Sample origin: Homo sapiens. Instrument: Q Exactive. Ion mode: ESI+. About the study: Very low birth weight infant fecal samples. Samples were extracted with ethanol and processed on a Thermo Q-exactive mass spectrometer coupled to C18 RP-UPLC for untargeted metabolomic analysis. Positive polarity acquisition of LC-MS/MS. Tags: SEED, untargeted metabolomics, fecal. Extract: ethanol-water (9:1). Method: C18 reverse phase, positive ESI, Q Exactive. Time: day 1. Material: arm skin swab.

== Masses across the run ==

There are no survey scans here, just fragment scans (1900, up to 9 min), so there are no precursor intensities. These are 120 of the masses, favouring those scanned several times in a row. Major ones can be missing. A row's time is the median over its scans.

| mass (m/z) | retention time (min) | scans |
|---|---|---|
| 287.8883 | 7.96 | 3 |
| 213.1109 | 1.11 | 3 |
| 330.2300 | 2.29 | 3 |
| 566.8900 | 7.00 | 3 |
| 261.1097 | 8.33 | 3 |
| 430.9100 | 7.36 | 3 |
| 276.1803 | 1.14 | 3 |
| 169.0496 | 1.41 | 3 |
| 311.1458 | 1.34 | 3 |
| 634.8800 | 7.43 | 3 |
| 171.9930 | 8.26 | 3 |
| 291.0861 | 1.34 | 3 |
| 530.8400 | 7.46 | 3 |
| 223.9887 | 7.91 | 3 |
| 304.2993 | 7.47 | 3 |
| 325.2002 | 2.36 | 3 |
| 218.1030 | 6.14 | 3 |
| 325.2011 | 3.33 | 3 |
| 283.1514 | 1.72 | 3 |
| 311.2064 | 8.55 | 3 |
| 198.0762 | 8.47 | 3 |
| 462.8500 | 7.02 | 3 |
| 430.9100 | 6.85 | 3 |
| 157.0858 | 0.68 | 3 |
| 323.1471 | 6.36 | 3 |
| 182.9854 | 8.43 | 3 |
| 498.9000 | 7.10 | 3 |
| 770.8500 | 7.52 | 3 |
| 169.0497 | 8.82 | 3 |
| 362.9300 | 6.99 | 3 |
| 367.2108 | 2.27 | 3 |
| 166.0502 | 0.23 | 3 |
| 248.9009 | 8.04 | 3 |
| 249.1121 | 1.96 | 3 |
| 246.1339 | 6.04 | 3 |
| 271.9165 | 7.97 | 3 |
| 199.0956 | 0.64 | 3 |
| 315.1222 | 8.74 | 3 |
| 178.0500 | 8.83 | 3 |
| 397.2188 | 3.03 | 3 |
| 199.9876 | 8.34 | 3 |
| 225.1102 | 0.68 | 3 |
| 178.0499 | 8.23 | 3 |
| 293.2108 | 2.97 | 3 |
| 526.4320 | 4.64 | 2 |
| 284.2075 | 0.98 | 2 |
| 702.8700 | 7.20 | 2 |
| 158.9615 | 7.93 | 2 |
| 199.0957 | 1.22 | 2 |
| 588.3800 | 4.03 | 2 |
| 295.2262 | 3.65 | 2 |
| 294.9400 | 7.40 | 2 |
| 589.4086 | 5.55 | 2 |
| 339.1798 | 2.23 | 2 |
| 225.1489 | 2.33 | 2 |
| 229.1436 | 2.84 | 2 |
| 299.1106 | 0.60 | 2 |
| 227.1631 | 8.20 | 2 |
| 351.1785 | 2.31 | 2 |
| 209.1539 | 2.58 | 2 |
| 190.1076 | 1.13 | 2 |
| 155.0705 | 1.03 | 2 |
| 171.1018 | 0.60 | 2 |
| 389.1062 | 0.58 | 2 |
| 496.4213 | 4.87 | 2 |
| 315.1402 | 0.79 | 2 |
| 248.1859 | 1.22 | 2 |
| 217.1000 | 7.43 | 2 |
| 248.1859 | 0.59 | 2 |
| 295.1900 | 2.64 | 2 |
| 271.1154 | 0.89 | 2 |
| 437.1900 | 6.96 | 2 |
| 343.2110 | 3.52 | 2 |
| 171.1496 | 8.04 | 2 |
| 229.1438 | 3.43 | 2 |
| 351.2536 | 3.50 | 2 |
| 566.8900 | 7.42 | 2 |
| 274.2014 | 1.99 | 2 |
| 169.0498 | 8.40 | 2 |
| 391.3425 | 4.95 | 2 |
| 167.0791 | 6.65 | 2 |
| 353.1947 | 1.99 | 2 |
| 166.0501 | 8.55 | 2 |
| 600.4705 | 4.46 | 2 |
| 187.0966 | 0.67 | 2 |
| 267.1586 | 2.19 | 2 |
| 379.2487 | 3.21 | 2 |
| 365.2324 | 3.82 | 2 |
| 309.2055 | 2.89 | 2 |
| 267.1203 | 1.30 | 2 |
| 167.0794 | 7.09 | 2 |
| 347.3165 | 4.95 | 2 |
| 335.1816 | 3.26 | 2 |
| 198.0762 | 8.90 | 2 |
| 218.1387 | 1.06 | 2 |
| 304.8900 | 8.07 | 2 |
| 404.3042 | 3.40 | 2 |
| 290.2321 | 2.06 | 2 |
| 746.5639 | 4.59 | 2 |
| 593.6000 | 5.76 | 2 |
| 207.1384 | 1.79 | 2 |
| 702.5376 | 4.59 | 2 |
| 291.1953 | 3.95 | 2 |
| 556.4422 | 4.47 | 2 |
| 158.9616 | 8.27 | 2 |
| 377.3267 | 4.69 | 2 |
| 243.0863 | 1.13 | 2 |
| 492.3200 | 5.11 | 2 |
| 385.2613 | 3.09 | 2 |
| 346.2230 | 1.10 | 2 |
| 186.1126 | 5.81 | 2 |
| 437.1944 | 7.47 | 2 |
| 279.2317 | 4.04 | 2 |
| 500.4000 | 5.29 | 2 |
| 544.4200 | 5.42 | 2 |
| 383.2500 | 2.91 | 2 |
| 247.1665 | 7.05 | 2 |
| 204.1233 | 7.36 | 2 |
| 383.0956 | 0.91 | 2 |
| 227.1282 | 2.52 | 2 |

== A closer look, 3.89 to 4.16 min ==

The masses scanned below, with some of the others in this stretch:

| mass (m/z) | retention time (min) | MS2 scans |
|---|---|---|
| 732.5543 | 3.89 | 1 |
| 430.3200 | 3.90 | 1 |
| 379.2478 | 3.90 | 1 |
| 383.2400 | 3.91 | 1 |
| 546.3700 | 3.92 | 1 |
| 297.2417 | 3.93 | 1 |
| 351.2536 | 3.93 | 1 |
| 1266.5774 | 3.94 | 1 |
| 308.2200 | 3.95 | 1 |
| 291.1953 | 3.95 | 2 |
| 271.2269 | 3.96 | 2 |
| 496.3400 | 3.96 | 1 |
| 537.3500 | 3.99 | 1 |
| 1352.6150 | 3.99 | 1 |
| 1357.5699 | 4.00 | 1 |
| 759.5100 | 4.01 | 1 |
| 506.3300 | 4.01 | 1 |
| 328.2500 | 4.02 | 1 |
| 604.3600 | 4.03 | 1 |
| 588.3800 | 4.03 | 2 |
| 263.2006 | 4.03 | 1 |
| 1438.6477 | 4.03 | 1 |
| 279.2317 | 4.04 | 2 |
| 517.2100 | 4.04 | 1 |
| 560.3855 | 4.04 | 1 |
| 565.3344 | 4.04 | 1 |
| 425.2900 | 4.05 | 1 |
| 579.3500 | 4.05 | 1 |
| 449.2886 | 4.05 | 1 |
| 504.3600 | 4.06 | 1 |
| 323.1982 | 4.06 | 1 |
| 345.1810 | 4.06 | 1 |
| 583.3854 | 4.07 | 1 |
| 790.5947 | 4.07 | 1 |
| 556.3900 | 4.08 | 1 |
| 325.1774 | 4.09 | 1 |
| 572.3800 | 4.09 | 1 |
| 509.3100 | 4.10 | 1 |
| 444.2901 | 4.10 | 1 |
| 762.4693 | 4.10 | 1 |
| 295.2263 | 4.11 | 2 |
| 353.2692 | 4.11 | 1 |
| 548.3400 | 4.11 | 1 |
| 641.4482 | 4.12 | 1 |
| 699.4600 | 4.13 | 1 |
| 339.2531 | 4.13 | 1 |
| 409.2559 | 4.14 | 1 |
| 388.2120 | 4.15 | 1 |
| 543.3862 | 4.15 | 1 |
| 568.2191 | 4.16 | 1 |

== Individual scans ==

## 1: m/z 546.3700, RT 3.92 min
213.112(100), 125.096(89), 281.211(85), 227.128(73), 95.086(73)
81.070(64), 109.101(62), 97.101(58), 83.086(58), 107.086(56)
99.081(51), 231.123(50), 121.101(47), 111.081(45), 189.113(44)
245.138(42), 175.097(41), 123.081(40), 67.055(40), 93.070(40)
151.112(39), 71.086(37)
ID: Fragments with one fitting formula: 109.101 C8H13+, 107.086 C8H11+, 97.101 C7H13+, 95.086 C7H11+, 93.070 C7H9+, 83.086 C6H11+, 81.070 C6H9+, 71.086 C5H11+, 67.055 C5H7+.

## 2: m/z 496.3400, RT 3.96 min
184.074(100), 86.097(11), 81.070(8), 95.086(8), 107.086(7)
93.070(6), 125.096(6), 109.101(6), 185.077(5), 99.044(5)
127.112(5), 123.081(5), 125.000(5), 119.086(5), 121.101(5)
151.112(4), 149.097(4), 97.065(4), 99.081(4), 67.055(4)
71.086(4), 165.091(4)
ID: The ion is C24H51NO7P+. Confidence 0.98. Likely class: Glycerophospholipids.
Fragment ions:
- 184.074: C5H15NO4P+
- 151.112: C10H15O+
- 149.097: C10H13O+
- 127.112: C8H15O+
- 125.000: C2H6O4P+
- 119.086: C9H11+
- 109.101: C8H13+
- 107.086: C8H11+
- 99.081: C6H11O+
- 99.044: C5H7O2+
- 97.065: C6H9O+
- 95.086: C7H11+
- 93.070: C7H9+
- 86.097: C5H12N+
- 81.070: C6H9+

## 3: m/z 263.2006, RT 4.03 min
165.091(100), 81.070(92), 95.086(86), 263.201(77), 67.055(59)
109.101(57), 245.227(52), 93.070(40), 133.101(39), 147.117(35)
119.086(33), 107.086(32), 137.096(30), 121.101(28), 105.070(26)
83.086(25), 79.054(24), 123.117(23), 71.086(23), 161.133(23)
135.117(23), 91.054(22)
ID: The ion is C17H27O2+. Confidence 1.00.
Fragment ions:
- 263.201: C17H27O2+ precursor
- 165.091: C10H13O2+ loss of C7H14
- 161.133: C12H17+
- 147.117: C11H15+
- 137.096: C9H13O+
- 135.117: C10H15+
- 133.101: C10H13+
- 123.117: C9H15+
- 119.086: C9H11+
- 109.101: C8H13+
- 107.086: C8H11+
- 105.070: C8H9+
- 95.086: C7H11+
- 93.070: C7H9+
- 91.054: C7H7+
- 83.086: C6H11+
- 81.070: C6H9+
- 79.054: C6H7+
- 71.086: C5H11+
- 67.055: C5H7+

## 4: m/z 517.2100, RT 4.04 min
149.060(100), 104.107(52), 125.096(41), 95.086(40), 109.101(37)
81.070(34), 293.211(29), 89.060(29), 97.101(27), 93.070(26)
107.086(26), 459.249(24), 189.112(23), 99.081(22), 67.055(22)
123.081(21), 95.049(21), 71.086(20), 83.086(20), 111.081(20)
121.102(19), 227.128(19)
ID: Best ion formula, uncertain: C27H33O10+. Confidence 0.64.
Fragment ions:
- 227.128: C12H19O4+
- 189.112: C9H17O4+
- 149.060: C9H9O2+
- 111.081: C7H11O+
- 109.101: C8H13+
- 107.086: C8H11+
- 99.081: C6H11O+
- 97.101: C7H13+
- 95.086: C7H11+
- 95.049: C6H7O+
- 93.070: C7H9+
- 89.060: C4H9O2+
- 83.086: C6H11+
- 81.070: C6H9+
- 71.086: C5H11+
- 67.055: C5H7+
Possible structures for C27H32O10 [M+H]+ (probability):
- O=C(CCCC(=O)OCCOCCOC(=O)c1ccccc1)OCCOCCOC(=O)c1ccccc1 (in silico) 0.11
- something else 0.89

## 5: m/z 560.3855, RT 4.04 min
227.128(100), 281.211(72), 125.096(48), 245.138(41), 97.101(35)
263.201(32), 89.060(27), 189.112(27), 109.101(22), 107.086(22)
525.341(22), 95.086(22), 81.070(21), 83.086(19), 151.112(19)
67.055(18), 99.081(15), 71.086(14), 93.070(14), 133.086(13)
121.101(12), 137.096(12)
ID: Fragments with one fitting formula: 109.101 C8H13+, 107.086 C8H11+, 97.101 C7H13+, 95.086 C7H11+, 93.070 C7H9+, 89.060 C4H9O2+, 83.086 C6H11+, 81.070 C6H9+, 71.086 C5H11+, 67.055 C5H7+. Commonly read as 89.060 (polyethylene glycol unit), though other structures fit.

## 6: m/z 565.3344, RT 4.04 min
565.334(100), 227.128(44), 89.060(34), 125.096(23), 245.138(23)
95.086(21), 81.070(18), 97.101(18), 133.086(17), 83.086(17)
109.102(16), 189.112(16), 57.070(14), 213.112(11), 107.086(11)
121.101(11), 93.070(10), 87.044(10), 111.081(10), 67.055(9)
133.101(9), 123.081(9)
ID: Best ion formula, uncertain: C29H50NaO9+. Another ion of the same compound would help confirm this. Confidence 0.60.
Fragment ions:
- 565.334: C29H50NaO9+ precursor
- 245.138: C12H21O5+
- 227.128: C12H19O4+
- 213.112: C11H17O4+
- 189.112: C9H17O4+
- 133.101: C10H13+
- 133.086: C6H13O3+
- 111.081: C7H11O+
- 109.102: C8H13+
- 107.086: C8H11+
- 97.101: C7H13+
- 95.086: C7H11+
- 93.070: C7H9+
- 89.060: C4H9O2+
- 87.044: C4H7O2+
- 83.086: C6H11+
- 81.070: C6H9+
- 67.055: C5H7+
- 57.070: C4H9+

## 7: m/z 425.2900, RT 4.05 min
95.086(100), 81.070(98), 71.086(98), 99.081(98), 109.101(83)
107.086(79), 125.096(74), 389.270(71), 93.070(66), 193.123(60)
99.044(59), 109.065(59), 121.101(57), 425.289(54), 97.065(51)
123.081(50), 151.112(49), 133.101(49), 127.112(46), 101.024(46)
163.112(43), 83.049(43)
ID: The ion is C24H41O6+. Confidence 0.93.
Fragment ions:
- 425.289: C24H41O6+ precursor
- 389.270: C24H37O4+ loss of 2 H2O
- 193.123: C12H17O2+
- 163.112: C11H15O+
- 151.112: C10H15O+
- 133.101: C10H13+
- 127.112: C8H15O+
- 109.101: C8H13+
- 109.065: C7H9O+
- 107.086: C8H11+
- 101.024: C4H5O3+
- 99.081: C6H11O+
- 99.044: C5H7O2+
- 97.065: C6H9O+
- 95.086: C7H11+
- 93.070: C7H9+
- 83.049: C5H7O+
- 81.070: C6H9+
- 71.086: C5H11+

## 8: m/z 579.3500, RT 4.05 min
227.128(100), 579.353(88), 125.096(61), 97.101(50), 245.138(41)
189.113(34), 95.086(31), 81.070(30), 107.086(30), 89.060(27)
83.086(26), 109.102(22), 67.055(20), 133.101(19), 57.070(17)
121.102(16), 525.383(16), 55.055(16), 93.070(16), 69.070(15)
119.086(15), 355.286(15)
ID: Best ion formula, uncertain: C30H52NaO9+. Another ion of the same compound would help confirm this. Confidence 0.87.
Fragment ions:
- 579.353: C30H52NaO9+ precursor
- 355.286: C21H39O4+
- 245.138: C12H21O5+
- 227.128: C12H19O4+
- 189.113: C9H17O4+
- 133.101: C10H13+
- 119.086: C9H11+
- 109.102: C8H13+
- 107.086: C8H11+
- 97.101: C7H13+
- 95.086: C7H11+
- 93.070: C7H9+
- 89.060: C4H9O2+
- 83.086: C6H11+
- 81.070: C6H9+
- 69.070: C5H9+
- 67.055: C5H7+
- 57.070: C4H9+
- 55.055: C4H7+

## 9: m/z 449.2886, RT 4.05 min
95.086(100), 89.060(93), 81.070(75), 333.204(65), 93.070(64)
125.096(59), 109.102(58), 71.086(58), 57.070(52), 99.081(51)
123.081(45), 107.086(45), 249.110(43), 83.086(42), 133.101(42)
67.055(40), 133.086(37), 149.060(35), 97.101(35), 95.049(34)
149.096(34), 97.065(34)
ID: Candidate ion formulas, none certain: C24H42NaO6+ 0.10. Fragments with one fitting formula: 133.101 C10H13+, 109.102 C8H13+, 107.086 C8H11+, 97.101 C7H13+, 95.086 C7H11+, 93.070 C7H9+, 89.060 C4H9O2+, 83.086 C6H11+, 81.070 C6H9+, 71.086 C5H11+, 67.055 C5H7+, 57.070 C4H9+. Commonly read as 89.060 (polyethylene glycol unit), though other structures fit.

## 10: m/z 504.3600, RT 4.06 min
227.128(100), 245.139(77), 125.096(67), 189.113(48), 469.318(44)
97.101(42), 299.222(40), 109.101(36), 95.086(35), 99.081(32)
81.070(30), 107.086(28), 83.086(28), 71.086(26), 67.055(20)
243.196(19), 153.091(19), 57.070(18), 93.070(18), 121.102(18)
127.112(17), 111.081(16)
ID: Fragments with one fitting formula: 109.101 C8H13+, 107.086 C8H11+, 97.101 C7H13+, 95.086 C7H11+, 93.070 C7H9+, 83.086 C6H11+, 81.070 C6H9+, 71.086 C5H11+, 67.055 C5H7+, 57.070 C4H9+.

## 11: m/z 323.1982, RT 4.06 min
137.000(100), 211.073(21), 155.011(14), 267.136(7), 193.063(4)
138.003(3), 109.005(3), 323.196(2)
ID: [M+H]+ of C15H31O5P, probably butyl 3-dibutoxyphosphorylpropanoate, CCCCOC(=O)CCP(=O)(OCCCC)OCCCC. Confidence 0.73. Likely class: Organic phosphonic acids and derivatives.
Fragment ions:
- 323.196: C15H32O5P+ precursor
- 267.136: C11H24O5P+ loss of C4H8
- 211.073: C7H16O5P+
- 193.063: C7H14O4P+
- 155.011: C3H8O5P+
- 137.000: C3H6O4P+
Possible structures for C15H31O5P [M+H]+ (probability):
- butyl 3-dibutoxyphosphorylpropanoate, CCCCOC(=O)CCP(=O)(OCCCC)OCCCC 0.73
- something else 0.27

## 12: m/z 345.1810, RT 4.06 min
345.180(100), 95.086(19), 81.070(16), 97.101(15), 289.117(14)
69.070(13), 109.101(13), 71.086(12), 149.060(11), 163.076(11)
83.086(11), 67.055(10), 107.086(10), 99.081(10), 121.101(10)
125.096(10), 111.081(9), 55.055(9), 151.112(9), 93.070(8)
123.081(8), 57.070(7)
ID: Appears at about the same time as scan 11, and the two masses fit one molecule, C15H31O5P, as [M+H]+ there and [M+Na]+ here. From this scan alone: Candidate ion formulas, none certain: C19H25N2O4+ 0.56. The first would be C19H24N2O4 as [M+H]+. Assuming C19H25N2O4+: fragments: 289.117 C15H17N2O4+, 163.076 C10H11O2+, 151.112 C10H15O+, 149.060 C9H9O2+, 111.081 C7H11O+, 109.101 C8H13+, 107.086 C8H11+, 99.081 C6H11O+, 97.101 C7H13+, 95.086 C7H11+, 93.070 C7H9+, 83.086 C6H11+, 81.070 C6H9+, 71.086 C5H11+, 69.070 C5H9+, 67.055 C5H7+, 57.070 C4H9+, 55.055 C4H7+. Mass differences fit C4H8 to 289.117.

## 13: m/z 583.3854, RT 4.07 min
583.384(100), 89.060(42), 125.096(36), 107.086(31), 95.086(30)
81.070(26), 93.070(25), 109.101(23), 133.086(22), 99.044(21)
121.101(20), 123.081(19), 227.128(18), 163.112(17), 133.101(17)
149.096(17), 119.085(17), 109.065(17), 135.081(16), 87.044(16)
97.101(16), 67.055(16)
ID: Best ion formula, uncertain: C30H56NaO9+. Another ion of the same compound would help confirm this. Confidence 0.62.
Fragment ions:
- 583.384: C30H56NaO9+ precursor
- 227.128: C12H19O4+
- 163.112: C11H15O+
- 149.096: C10H13O+
- 135.081: C9H11O+
- 133.101: C10H13+
- 133.086: C6H13O3+
- 119.085: C9H11+
- 109.101: C8H13+
- 109.065: C7H9O+
- 107.086: C8H11+
- 99.044: C5H7O2+
- 97.101: C7H13+
- 95.086: C7H11+
- 93.070: C7H9+
- 89.060: C4H9O2+
- 87.044: C4H7O2+
- 81.070: C6H9+
- 67.055: C5H7+

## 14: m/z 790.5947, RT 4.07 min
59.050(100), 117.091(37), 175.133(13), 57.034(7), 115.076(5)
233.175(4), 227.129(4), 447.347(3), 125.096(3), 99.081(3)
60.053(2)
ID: [M+NH4]+ of C39H80O14, probably CC(O)COC(C)COC(C)COC(C)COC(C)COC(C)COC(C)COC(C)COC(C)COC(C)COC(C)COC(C)COC(C)CO. Confidence 0.77. Likely class: Organooxygen compounds.
Fragment ions:
- 175.133: C9H19O3+
- 117.091: C6H13O2+
- 115.076: C6H11O2+
- 59.050: C3H7O+
- 57.034: C3H5O+
Possible structures for C39H80O14 [M+NH4]+ (probability):
- CC(O)COC(C)COC(C)COC(C)COC(C)COC(C)COC(C)COC(C)COC(C)COC(C)COC(C)COC(C)COC(C)CO 0.77
- something else 0.23

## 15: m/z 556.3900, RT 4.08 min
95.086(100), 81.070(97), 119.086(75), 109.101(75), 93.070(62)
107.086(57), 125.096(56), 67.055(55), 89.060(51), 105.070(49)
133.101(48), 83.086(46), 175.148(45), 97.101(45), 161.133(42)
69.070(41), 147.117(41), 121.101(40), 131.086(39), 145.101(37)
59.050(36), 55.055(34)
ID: Fragments with one fitting formula: 161.133 C12H17+, 147.117 C11H15+, 145.101 C11H13+, 133.101 C10H13+, 131.086 C10H11+, 119.086 C9H11+, 109.101 C8H13+, 107.086 C8H11+, 105.070 C8H9+, 97.101 C7H13+, 95.086 C7H11+, 93.070 C7H9+, 89.060 C4H9O2+, 83.086 C6H11+, 81.070 C6H9+, 69.070 C5H9+, 67.055 C5H7+, 59.050 C3H7O+, 55.055 C4H7+. Commonly read as 89.060 (polyethylene glycol unit), though other structures fit.

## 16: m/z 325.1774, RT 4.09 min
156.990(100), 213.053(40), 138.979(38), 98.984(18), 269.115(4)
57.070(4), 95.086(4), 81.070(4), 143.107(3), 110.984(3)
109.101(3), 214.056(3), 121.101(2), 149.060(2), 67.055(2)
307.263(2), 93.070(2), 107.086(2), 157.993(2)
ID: Likely formula C14H29O6P ([M+H]+, ion C14H30O6P+). Confidence 0.89. Likely class: Organic phosphonic acids and derivatives.
Fragment ions:
- 269.115: C10H22O6P+ loss of C4H8
- 213.053: C6H14O6P+
- 156.990: C2H6O6P+
- 138.979: C2H4O5P+
- 98.984: H4O4P+
- 95.086: C7H11+
- 57.070: C4H9+

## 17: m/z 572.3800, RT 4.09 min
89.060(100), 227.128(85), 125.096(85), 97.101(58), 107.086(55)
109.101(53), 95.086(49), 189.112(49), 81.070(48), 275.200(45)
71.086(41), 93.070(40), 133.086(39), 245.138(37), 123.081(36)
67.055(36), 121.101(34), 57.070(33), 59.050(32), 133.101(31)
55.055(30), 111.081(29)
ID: Candidate ion formulas, none certain: C30H54NO9+ 0.43. Fragments with one fitting formula: 133.101 C10H13+, 109.101 C8H13+, 107.086 C8H11+, 97.101 C7H13+, 95.086 C7H11+, 93.070 C7H9+, 89.060 C4H9O2+, 81.070 C6H9+, 71.086 C5H11+, 67.055 C5H7+, 59.050 C3H7O+, 57.070 C4H9+, 55.055 C4H7+. Commonly read as 89.060 (polyethylene glycol unit), though other structures fit.

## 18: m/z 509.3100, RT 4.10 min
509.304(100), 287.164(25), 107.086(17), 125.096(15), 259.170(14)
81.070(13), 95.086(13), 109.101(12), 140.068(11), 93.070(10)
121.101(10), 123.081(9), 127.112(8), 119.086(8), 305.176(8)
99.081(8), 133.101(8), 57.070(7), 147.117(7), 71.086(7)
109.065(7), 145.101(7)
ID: Candidate ion formulas, none certain: C28H45O8+ 0.48. Fragments with one fitting formula: 147.117 C11H15+, 145.101 C11H13+, 133.101 C10H13+, 119.086 C9H11+, 109.101 C8H13+, 107.086 C8H11+, 95.086 C7H11+, 93.070 C7H9+, 81.070 C6H9+, 71.086 C5H11+, 57.070 C4H9+.

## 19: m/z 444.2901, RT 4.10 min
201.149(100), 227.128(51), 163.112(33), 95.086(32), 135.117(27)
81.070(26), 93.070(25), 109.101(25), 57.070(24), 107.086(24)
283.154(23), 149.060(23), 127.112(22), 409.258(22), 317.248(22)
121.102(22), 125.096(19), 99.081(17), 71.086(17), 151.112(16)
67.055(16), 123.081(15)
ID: Fragments with one fitting formula: 135.117 C10H15+, 109.101 C8H13+, 107.086 C8H11+, 95.086 C7H11+, 93.070 C7H9+, 81.070 C6H9+, 71.086 C5H11+, 67.055 C5H7+, 57.070 C4H9+.

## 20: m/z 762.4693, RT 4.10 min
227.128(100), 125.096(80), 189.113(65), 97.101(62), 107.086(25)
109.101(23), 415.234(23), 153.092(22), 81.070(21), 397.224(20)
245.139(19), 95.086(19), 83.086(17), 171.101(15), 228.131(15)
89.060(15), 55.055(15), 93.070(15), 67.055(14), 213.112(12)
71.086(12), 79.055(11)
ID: Fragments with one fitting formula: 109.101 C8H13+, 107.086 C8H11+, 97.101 C7H13+, 95.086 C7H11+, 93.070 C7H9+, 89.060 C4H9O2+, 83.086 C6H11+, 81.070 C6H9+, 79.055 C6H7+, 71.086 C5H11+, 67.055 C5H7+, 55.055 C4H7+.

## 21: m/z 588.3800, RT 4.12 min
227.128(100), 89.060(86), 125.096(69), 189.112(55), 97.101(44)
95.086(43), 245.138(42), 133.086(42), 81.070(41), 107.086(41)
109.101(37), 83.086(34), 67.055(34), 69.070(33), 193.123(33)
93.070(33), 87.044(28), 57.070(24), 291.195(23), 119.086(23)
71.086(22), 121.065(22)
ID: Fragments with one fitting formula: 119.086 C9H11+, 109.101 C8H13+, 107.086 C8H11+, 97.101 C7H13+, 95.086 C7H11+, 93.070 C7H9+, 89.060 C4H9O2+, 87.044 C4H7O2+, 83.086 C6H11+, 81.070 C6H9+, 71.086 C5H11+, 69.070 C5H9+, 67.055 C5H7+, 57.070 C4H9+. Commonly read as 89.060 (polyethylene glycol unit), though other structures fit.

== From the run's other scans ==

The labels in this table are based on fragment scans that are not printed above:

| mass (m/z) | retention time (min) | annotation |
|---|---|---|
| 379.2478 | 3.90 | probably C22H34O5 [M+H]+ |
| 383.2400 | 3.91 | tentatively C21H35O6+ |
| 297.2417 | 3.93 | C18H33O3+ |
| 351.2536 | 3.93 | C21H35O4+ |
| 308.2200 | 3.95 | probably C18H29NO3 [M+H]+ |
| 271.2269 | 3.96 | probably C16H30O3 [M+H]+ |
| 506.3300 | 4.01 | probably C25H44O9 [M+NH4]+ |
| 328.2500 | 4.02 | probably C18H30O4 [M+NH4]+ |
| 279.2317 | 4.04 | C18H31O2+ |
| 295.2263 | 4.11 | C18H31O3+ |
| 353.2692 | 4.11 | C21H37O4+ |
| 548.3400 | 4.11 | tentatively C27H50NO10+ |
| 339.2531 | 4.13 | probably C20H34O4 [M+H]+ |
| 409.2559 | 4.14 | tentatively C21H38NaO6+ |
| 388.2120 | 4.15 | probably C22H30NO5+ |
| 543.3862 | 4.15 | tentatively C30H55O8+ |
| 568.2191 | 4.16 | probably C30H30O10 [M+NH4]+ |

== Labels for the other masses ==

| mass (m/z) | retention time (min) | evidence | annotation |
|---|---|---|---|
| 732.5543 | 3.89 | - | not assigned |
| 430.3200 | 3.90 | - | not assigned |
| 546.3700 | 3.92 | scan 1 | not assigned |
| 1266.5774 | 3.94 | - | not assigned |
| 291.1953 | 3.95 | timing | probably [M+H-NH3]+ of the molecule that gives 308.2200 (C18H29NO3) |
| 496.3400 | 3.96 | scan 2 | C24H51NO7P+ |
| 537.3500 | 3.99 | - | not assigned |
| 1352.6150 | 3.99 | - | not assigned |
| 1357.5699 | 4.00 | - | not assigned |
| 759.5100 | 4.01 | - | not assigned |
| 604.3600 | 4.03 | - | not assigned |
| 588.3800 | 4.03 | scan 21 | not assigned |
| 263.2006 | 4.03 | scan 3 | C17H27O2+ |
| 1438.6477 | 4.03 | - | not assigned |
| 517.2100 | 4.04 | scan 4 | tentatively C27H33O10+ |
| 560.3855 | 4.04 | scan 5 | not assigned |
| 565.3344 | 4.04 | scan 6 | tentatively C29H50NaO9+ |
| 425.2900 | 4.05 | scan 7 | C24H41O6+ |
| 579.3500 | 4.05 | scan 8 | tentatively C30H52NaO9+ |
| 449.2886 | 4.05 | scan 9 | not assigned |
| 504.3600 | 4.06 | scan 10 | not assigned |
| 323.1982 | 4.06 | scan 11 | likely butyl 3-dibutoxyphosphorylpropanoate, C15H31O5P [M+H]+, usually a lab contaminant |
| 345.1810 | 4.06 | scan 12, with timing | probably [M+Na]+ of the molecule that gives 323.1982 (likely butyl 3-dibutoxyphosphorylpropanoate), usually a lab contaminant |
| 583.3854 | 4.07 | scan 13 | tentatively C30H56NaO9+ |
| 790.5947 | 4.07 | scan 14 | likely CC(O)COC(C)COC(C)COC(C)COC(C)COC(C)COC(C)COC(C)COC(C)COC(C)COC(C)COC(C)COC(C)CO, C39H80O14 [M+NH4]+, usually a lab contaminant |
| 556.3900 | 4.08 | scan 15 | not assigned |
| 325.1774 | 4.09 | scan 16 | probably C14H29O6P [M+H]+ |
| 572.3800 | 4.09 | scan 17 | not assigned |
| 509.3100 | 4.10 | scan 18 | not assigned |
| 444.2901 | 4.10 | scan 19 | not assigned |
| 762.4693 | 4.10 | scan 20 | not assigned |
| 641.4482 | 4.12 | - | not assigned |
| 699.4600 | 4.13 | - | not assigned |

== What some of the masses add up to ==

- At 3.95 min, 2 masses probably come from one molecule, C18H29NO3: 308.2200 [M+H]+ and 291.1953 [M+H-NH3]+.
- At 4.06 min, 2 masses probably come from one molecule, likely butyl 3-dibutoxyphosphorylpropanoate (C15H31O5P), usually a lab contaminant: 323.1982 [M+H]+ and 345.1810 [M+Na]+.